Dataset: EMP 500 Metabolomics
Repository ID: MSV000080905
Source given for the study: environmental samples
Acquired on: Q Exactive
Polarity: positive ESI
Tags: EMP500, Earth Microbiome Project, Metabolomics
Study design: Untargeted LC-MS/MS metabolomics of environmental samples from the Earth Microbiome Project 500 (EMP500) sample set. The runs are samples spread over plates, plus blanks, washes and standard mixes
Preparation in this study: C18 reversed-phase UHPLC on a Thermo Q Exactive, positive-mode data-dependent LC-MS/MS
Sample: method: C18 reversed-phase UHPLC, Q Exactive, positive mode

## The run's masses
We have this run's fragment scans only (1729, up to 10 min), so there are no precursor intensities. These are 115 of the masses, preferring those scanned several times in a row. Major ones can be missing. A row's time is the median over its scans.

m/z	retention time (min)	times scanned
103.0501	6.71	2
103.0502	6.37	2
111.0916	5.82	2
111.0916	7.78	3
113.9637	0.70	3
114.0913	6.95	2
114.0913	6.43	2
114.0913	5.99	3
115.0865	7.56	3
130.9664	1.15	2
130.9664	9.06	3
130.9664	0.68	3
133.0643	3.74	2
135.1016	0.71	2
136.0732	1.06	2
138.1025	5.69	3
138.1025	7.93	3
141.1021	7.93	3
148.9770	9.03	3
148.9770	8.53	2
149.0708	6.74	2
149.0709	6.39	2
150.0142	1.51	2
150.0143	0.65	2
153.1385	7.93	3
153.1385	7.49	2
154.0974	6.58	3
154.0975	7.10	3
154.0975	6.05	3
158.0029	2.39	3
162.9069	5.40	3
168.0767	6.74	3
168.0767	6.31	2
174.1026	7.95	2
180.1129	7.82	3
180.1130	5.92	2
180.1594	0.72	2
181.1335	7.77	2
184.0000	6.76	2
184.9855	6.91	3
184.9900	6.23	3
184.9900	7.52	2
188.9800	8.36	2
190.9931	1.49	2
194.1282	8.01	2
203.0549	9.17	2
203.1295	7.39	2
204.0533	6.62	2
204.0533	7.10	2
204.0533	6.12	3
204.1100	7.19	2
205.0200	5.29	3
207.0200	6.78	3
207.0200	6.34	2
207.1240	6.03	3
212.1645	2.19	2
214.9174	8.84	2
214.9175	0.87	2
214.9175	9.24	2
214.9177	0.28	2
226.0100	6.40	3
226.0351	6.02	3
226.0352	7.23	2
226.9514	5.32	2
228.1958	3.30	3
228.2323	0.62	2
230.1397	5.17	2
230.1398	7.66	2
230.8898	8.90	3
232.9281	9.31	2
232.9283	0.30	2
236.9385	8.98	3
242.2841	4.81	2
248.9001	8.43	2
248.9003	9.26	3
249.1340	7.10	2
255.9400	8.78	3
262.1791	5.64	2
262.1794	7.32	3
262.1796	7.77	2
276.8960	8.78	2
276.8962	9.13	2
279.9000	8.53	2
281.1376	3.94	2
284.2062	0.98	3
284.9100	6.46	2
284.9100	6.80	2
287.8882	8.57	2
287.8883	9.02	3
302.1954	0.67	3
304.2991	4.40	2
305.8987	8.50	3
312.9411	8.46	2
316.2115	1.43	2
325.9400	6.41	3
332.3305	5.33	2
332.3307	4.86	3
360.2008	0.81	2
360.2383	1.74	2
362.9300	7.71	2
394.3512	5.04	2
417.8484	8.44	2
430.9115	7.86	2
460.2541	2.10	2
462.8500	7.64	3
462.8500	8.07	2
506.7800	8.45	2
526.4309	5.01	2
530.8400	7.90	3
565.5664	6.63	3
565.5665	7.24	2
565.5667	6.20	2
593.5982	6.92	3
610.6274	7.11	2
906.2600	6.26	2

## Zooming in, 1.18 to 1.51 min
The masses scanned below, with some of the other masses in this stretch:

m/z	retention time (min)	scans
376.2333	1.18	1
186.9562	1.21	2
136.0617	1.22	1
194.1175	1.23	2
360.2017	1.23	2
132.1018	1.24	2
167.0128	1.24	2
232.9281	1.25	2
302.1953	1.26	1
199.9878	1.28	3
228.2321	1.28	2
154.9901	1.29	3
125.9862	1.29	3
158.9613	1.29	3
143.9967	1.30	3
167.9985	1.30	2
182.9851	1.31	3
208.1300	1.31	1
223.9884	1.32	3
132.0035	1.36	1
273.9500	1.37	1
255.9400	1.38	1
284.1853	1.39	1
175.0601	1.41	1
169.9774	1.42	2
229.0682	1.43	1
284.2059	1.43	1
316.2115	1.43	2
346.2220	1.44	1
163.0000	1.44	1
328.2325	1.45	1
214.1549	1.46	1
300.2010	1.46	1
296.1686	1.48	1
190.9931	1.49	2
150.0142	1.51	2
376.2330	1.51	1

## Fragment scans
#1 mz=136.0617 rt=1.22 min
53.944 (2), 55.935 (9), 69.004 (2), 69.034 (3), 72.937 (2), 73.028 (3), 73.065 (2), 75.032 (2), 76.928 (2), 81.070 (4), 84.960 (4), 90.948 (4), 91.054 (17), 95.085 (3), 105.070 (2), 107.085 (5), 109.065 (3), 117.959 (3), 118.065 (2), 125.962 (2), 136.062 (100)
Ion formula probably C5H6N5+. This scan alone may not settle the call.

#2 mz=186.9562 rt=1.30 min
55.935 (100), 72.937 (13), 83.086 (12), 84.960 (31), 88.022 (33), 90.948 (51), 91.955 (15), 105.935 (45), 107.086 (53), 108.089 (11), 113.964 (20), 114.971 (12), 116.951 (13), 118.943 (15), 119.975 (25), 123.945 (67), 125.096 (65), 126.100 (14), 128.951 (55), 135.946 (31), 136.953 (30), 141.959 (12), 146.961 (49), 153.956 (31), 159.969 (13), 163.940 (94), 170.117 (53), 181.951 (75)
Likely inorganic or metal-containing ion.

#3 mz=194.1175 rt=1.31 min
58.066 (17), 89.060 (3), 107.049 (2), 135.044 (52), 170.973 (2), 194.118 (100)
Ion C11H16NO2+, likely [M]+ of C11H16NO2; structure open.
Candidates for C11H16NO2 [M]+, with the chance of each:
(4-carboxyphenyl)methyl-trimethylazanium, C[N+](C)(C)Cc1ccc(C(=O)O)cc1 (57%)
(3-carboxyphenyl)methyl-trimethylazanium, C[N+](C)(C)Cc1cccc(C(=O)O)c1 (6%)
none of these (37%)
Assigned peaks:
58.066 C3H8N+
135.044 C8H7O2+ (C3H9N lost)
194.118 C11H16NO2+ (precursor)

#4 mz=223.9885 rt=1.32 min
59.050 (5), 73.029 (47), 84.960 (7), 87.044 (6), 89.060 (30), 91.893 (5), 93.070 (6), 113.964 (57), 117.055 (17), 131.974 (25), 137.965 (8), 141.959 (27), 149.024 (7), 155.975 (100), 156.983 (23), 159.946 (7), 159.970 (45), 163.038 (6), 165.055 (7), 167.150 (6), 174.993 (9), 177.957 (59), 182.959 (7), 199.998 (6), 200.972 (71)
Likely inorganic or metal-containing ion.

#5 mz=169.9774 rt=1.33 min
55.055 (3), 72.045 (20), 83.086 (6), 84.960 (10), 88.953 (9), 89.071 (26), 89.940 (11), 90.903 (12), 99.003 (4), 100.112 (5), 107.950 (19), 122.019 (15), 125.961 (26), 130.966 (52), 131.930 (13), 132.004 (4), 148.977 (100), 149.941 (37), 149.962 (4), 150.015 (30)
Likely inorganic or metal-containing ion.

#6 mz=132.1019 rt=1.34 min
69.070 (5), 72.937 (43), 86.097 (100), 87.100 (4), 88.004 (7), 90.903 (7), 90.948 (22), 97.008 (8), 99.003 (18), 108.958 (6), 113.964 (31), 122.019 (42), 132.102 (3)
Ion C6H14NO2+, likely [M+H]+ of C6H13NO2; structure open. Much of the strong signal is not assigned to this ion.

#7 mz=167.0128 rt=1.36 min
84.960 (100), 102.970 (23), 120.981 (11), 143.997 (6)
Likely inorganic or metal-containing ion.

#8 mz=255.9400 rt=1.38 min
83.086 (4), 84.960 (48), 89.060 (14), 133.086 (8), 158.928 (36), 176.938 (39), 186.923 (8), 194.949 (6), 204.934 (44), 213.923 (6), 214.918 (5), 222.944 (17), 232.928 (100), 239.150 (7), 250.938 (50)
Likely inorganic or metal-containing ion.

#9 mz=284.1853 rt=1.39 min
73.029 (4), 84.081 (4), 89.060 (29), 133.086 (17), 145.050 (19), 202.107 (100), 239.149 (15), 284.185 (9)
Ion formula probably C15H26NO4+. This ion alone may not settle the call.
Assigned peaks:
145.050 C6H9O4+
202.107 C9H16NO4+ (C6H10 lost)
284.185 C15H26NO4+ (precursor)

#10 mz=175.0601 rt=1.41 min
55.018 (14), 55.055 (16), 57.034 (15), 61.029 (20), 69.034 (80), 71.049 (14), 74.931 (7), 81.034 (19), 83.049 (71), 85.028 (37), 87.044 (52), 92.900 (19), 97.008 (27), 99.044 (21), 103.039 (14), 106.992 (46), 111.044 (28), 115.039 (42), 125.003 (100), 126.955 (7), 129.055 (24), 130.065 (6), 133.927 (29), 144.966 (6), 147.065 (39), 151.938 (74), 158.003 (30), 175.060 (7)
The ion is C7H11O5+.
Candidates, with the chance of each:
O=COC1COC2C(O)COC12 as [M+H]+ (29%)
O=COC(CO)C1OCC(O)C1O as [M+H-H2O]+ (6%)
[2-(3,4-dihydroxyoxolan-2-yl)-2-hydroxyethyl] formate, O=COCC(O)C1OCC(O)C1O as [M+H-H2O]+ (3%)
none of these (62%)
Assigned peaks:
55.018 C3H3O+
55.055 C4H7+
57.034 C3H5O+
61.029 C2H5O2+
69.034 C4H5O+
71.049 C4H7O+
81.034 C5H5O+ (C2H6O4 lost)
83.049 C5H7O+ (C2H4O4 lost)
85.028 C4H5O2+ (C3H6O3 lost)
87.044 C4H7O2+ (C3H4O3 lost)
99.044 C5H7O2+ (C2H4O3 lost)
103.039 C4H7O3+ (C3H4O2 lost)
111.044 C6H7O2+ (CH2O2 + H2O lost)
115.039 C5H7O3+ (C2H4O2 lost)
129.055 C6H9O3+ (CH2O2 lost)
147.065 C6H11O4+ (CO lost)
175.060 C7H11O5+ (precursor)

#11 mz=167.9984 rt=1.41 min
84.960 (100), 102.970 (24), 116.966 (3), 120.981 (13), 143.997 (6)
Likely inorganic or metal-containing ion.

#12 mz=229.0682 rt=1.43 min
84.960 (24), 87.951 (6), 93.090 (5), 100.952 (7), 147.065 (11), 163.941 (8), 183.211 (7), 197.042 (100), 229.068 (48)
Ion formula probably C8H14NaO6+. This spectrum alone may not be enough to confirm it.
Assigned peaks:
147.065 C6H11O4+ (C2H3NaO2 lost)
197.042 C7H10NaO5+ (CH4O lost)
229.068 C8H14NaO6+ (precursor)

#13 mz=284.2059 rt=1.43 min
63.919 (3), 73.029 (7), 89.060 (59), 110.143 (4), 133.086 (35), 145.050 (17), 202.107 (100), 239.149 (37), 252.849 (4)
Ion C12H30NO6+, likely [M+NH4]+ of C12H26O6; structure open. Likely class: Organooxygen compounds. This scan alone may not settle the call.
Candidates for C12H26O6 [M+NH4]+, with the chance of each:
3,6,9,12,15-Pentaoxaheptadecan-1-ol, CCOCCOCCOCCOCCOCCO (44%)
none of these (56%)
Assigned peaks:
73.029 C3H5O2+
89.060 C4H9O2+
133.086 C6H13O3+
145.050 C6H9O4+
239.149 C10H23O6+ (C2H7N lost)

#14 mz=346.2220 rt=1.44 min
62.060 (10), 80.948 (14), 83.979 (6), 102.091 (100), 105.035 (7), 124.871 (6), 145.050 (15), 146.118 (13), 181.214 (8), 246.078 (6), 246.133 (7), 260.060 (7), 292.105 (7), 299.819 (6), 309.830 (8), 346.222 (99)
Ion C17H32NO6+, likely [M+H]+ of C17H31NO6; structure open. This scan alone may not settle the call.
Candidates for C17H31NO6 [M+H]+, with the chance of each:
CC1(C)CC(O)CC(C)(C)N1CCOCCOC(=O)CCC(=O)O (in silico) (12%)
none of these (88%)
Assigned peaks:
62.060 C2H8NO+
102.091 C5H12NO+
145.050 C6H9O4+
146.118 C7H16NO2+
246.133 C11H20NO5+
346.222 C17H32NO6+ (precursor)

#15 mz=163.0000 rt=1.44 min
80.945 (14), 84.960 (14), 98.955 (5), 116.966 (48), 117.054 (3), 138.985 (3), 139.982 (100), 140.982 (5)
Likely inorganic or metal-containing ion.

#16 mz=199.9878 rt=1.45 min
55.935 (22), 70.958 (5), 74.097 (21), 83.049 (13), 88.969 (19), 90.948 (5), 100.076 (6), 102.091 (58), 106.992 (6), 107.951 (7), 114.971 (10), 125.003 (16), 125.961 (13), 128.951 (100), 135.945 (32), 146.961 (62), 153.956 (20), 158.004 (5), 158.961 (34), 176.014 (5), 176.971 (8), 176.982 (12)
Likely inorganic or metal-containing ion.

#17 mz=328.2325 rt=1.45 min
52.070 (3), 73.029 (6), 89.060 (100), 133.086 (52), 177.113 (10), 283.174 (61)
[M+NH4]+ of C14H30O7; best candidate, uncertain: CCOCCOCCOCCOCCOCCOCCO. Likely class: Organooxygen compounds.
Candidates for C14H30O7 [M+NH4]+, with the chance of each:
CCOCCOCCOCCOCCOCCOCCO (63%)
none of these (37%)
Assigned peaks:
73.029 C3H5O2+
89.060 C4H9O2+
133.086 C6H13O3+
177.113 C8H17O4+
283.174 C12H27O7+ (C2H7N lost)

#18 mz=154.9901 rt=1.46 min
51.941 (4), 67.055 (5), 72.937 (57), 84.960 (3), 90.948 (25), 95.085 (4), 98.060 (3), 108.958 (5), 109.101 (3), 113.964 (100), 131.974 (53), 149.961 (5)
Likely inorganic or metal-containing ion.

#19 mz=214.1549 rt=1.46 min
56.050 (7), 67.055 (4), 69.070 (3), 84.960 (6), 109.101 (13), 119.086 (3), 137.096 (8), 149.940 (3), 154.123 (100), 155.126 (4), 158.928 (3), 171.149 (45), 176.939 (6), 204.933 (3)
Ion formula probably C10H20N3O2+.
Candidates for C10H19N3O2 [M+H]+, with the chance of each:
2-[1-(aminomethyl)cyclohexyl]-N-carbamoylacetamide, NCC1(CC(=O)NC(N)=O)CCCCC1 (12%)
6-[(4S,5R)-5-methyl-2-oxoimidazolidin-4-yl]hexanamide, CC1NC(=O)NC1CCCCCC(N)=O (7%)
none of these (81%)
Assigned peaks:
56.050 C3H6N+
109.101 C8H13+
137.096 C9H13O+ (CH7N3O lost)
154.123 C9H16NO+ (CH4N2O lost)
171.149 C9H19N2O+ (HNCO lost)

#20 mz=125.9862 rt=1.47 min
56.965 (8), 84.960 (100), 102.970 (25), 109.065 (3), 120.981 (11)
Probably not a sample metabolite as such: calcium adduct ion, CaC3H4NO2+.

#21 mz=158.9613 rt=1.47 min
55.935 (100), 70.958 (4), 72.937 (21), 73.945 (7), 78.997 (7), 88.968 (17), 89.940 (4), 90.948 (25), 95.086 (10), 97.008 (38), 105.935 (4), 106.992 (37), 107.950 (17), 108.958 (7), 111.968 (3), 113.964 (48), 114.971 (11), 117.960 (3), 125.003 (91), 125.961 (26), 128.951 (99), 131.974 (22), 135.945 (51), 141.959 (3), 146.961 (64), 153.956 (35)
Likely salt cluster ion.

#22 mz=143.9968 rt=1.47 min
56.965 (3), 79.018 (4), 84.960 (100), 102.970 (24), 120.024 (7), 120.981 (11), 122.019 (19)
Likely inorganic or metal-containing ion.

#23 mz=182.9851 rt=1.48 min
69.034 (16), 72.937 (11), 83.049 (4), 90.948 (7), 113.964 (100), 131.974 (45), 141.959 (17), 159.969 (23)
Likely inorganic or metal-containing ion.

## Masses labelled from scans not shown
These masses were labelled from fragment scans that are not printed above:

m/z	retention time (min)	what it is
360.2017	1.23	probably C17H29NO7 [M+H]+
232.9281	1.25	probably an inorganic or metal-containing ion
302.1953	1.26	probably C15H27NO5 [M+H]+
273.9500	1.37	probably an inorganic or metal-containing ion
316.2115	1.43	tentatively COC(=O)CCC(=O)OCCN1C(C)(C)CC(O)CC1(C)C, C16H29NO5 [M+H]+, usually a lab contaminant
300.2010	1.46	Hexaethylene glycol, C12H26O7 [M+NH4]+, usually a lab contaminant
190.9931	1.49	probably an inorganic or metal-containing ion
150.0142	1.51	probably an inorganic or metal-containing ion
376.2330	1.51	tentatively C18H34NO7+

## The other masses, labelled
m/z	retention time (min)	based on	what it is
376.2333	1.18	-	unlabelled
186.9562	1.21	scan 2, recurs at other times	probably an inorganic or metal-containing ion (perhaps background, or a peak's tail)
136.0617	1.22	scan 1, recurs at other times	tentatively C5H6N5+ (perhaps background, or a peak's tail)
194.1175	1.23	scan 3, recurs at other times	probably C11H16NO2 [M]+ (perhaps background, or a peak's tail)
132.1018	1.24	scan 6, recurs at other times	probably C6H13NO2 [M+H]+ (the spectrum may be mixed) (perhaps background, or a peak's tail)
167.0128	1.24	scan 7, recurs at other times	probably an inorganic or metal-containing ion (perhaps background, or a peak's tail)
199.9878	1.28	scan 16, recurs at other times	probably an inorganic or metal-containing ion (perhaps background, or a peak's tail)
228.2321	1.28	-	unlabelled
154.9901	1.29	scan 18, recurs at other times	probably an inorganic or metal-containing ion (perhaps background, or a peak's tail)
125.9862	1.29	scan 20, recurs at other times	probably a calcium adduct ion (perhaps background, or a peak's tail)
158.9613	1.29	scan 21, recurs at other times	probably a salt cluster ion (perhaps background, or a peak's tail)
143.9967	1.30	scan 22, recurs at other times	probably an inorganic or metal-containing ion (perhaps background, or a peak's tail)
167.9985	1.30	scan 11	probably an inorganic or metal-containing ion
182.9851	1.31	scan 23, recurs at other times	probably an inorganic or metal-containing ion (perhaps background, or a peak's tail)
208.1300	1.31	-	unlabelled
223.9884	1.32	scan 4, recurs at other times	probably an inorganic or metal-containing ion (perhaps background, or a peak's tail)
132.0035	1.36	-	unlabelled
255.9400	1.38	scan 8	probably an inorganic or metal-containing ion
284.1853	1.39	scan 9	tentatively C15H26NO4+
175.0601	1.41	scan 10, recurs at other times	C7H11O5+ (perhaps background, or a peak's tail)
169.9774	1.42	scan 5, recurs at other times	probably an inorganic or metal-containing ion (perhaps background, or a peak's tail)
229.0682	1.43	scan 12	tentatively C8H14NaO6+
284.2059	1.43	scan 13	probably C12H26O6 [M+NH4]+, in a PEG-type series, so probably a contaminant
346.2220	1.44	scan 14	probably C17H31NO6 [M+H]+
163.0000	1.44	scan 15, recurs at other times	probably an inorganic or metal-containing ion (perhaps background, or a peak's tail)
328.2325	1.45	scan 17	tentatively CCOCCOCCOCCOCCOCCOCCO, C14H30O7 [M+NH4]+, usually a lab contaminant
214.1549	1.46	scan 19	tentatively C10H20N3O2+
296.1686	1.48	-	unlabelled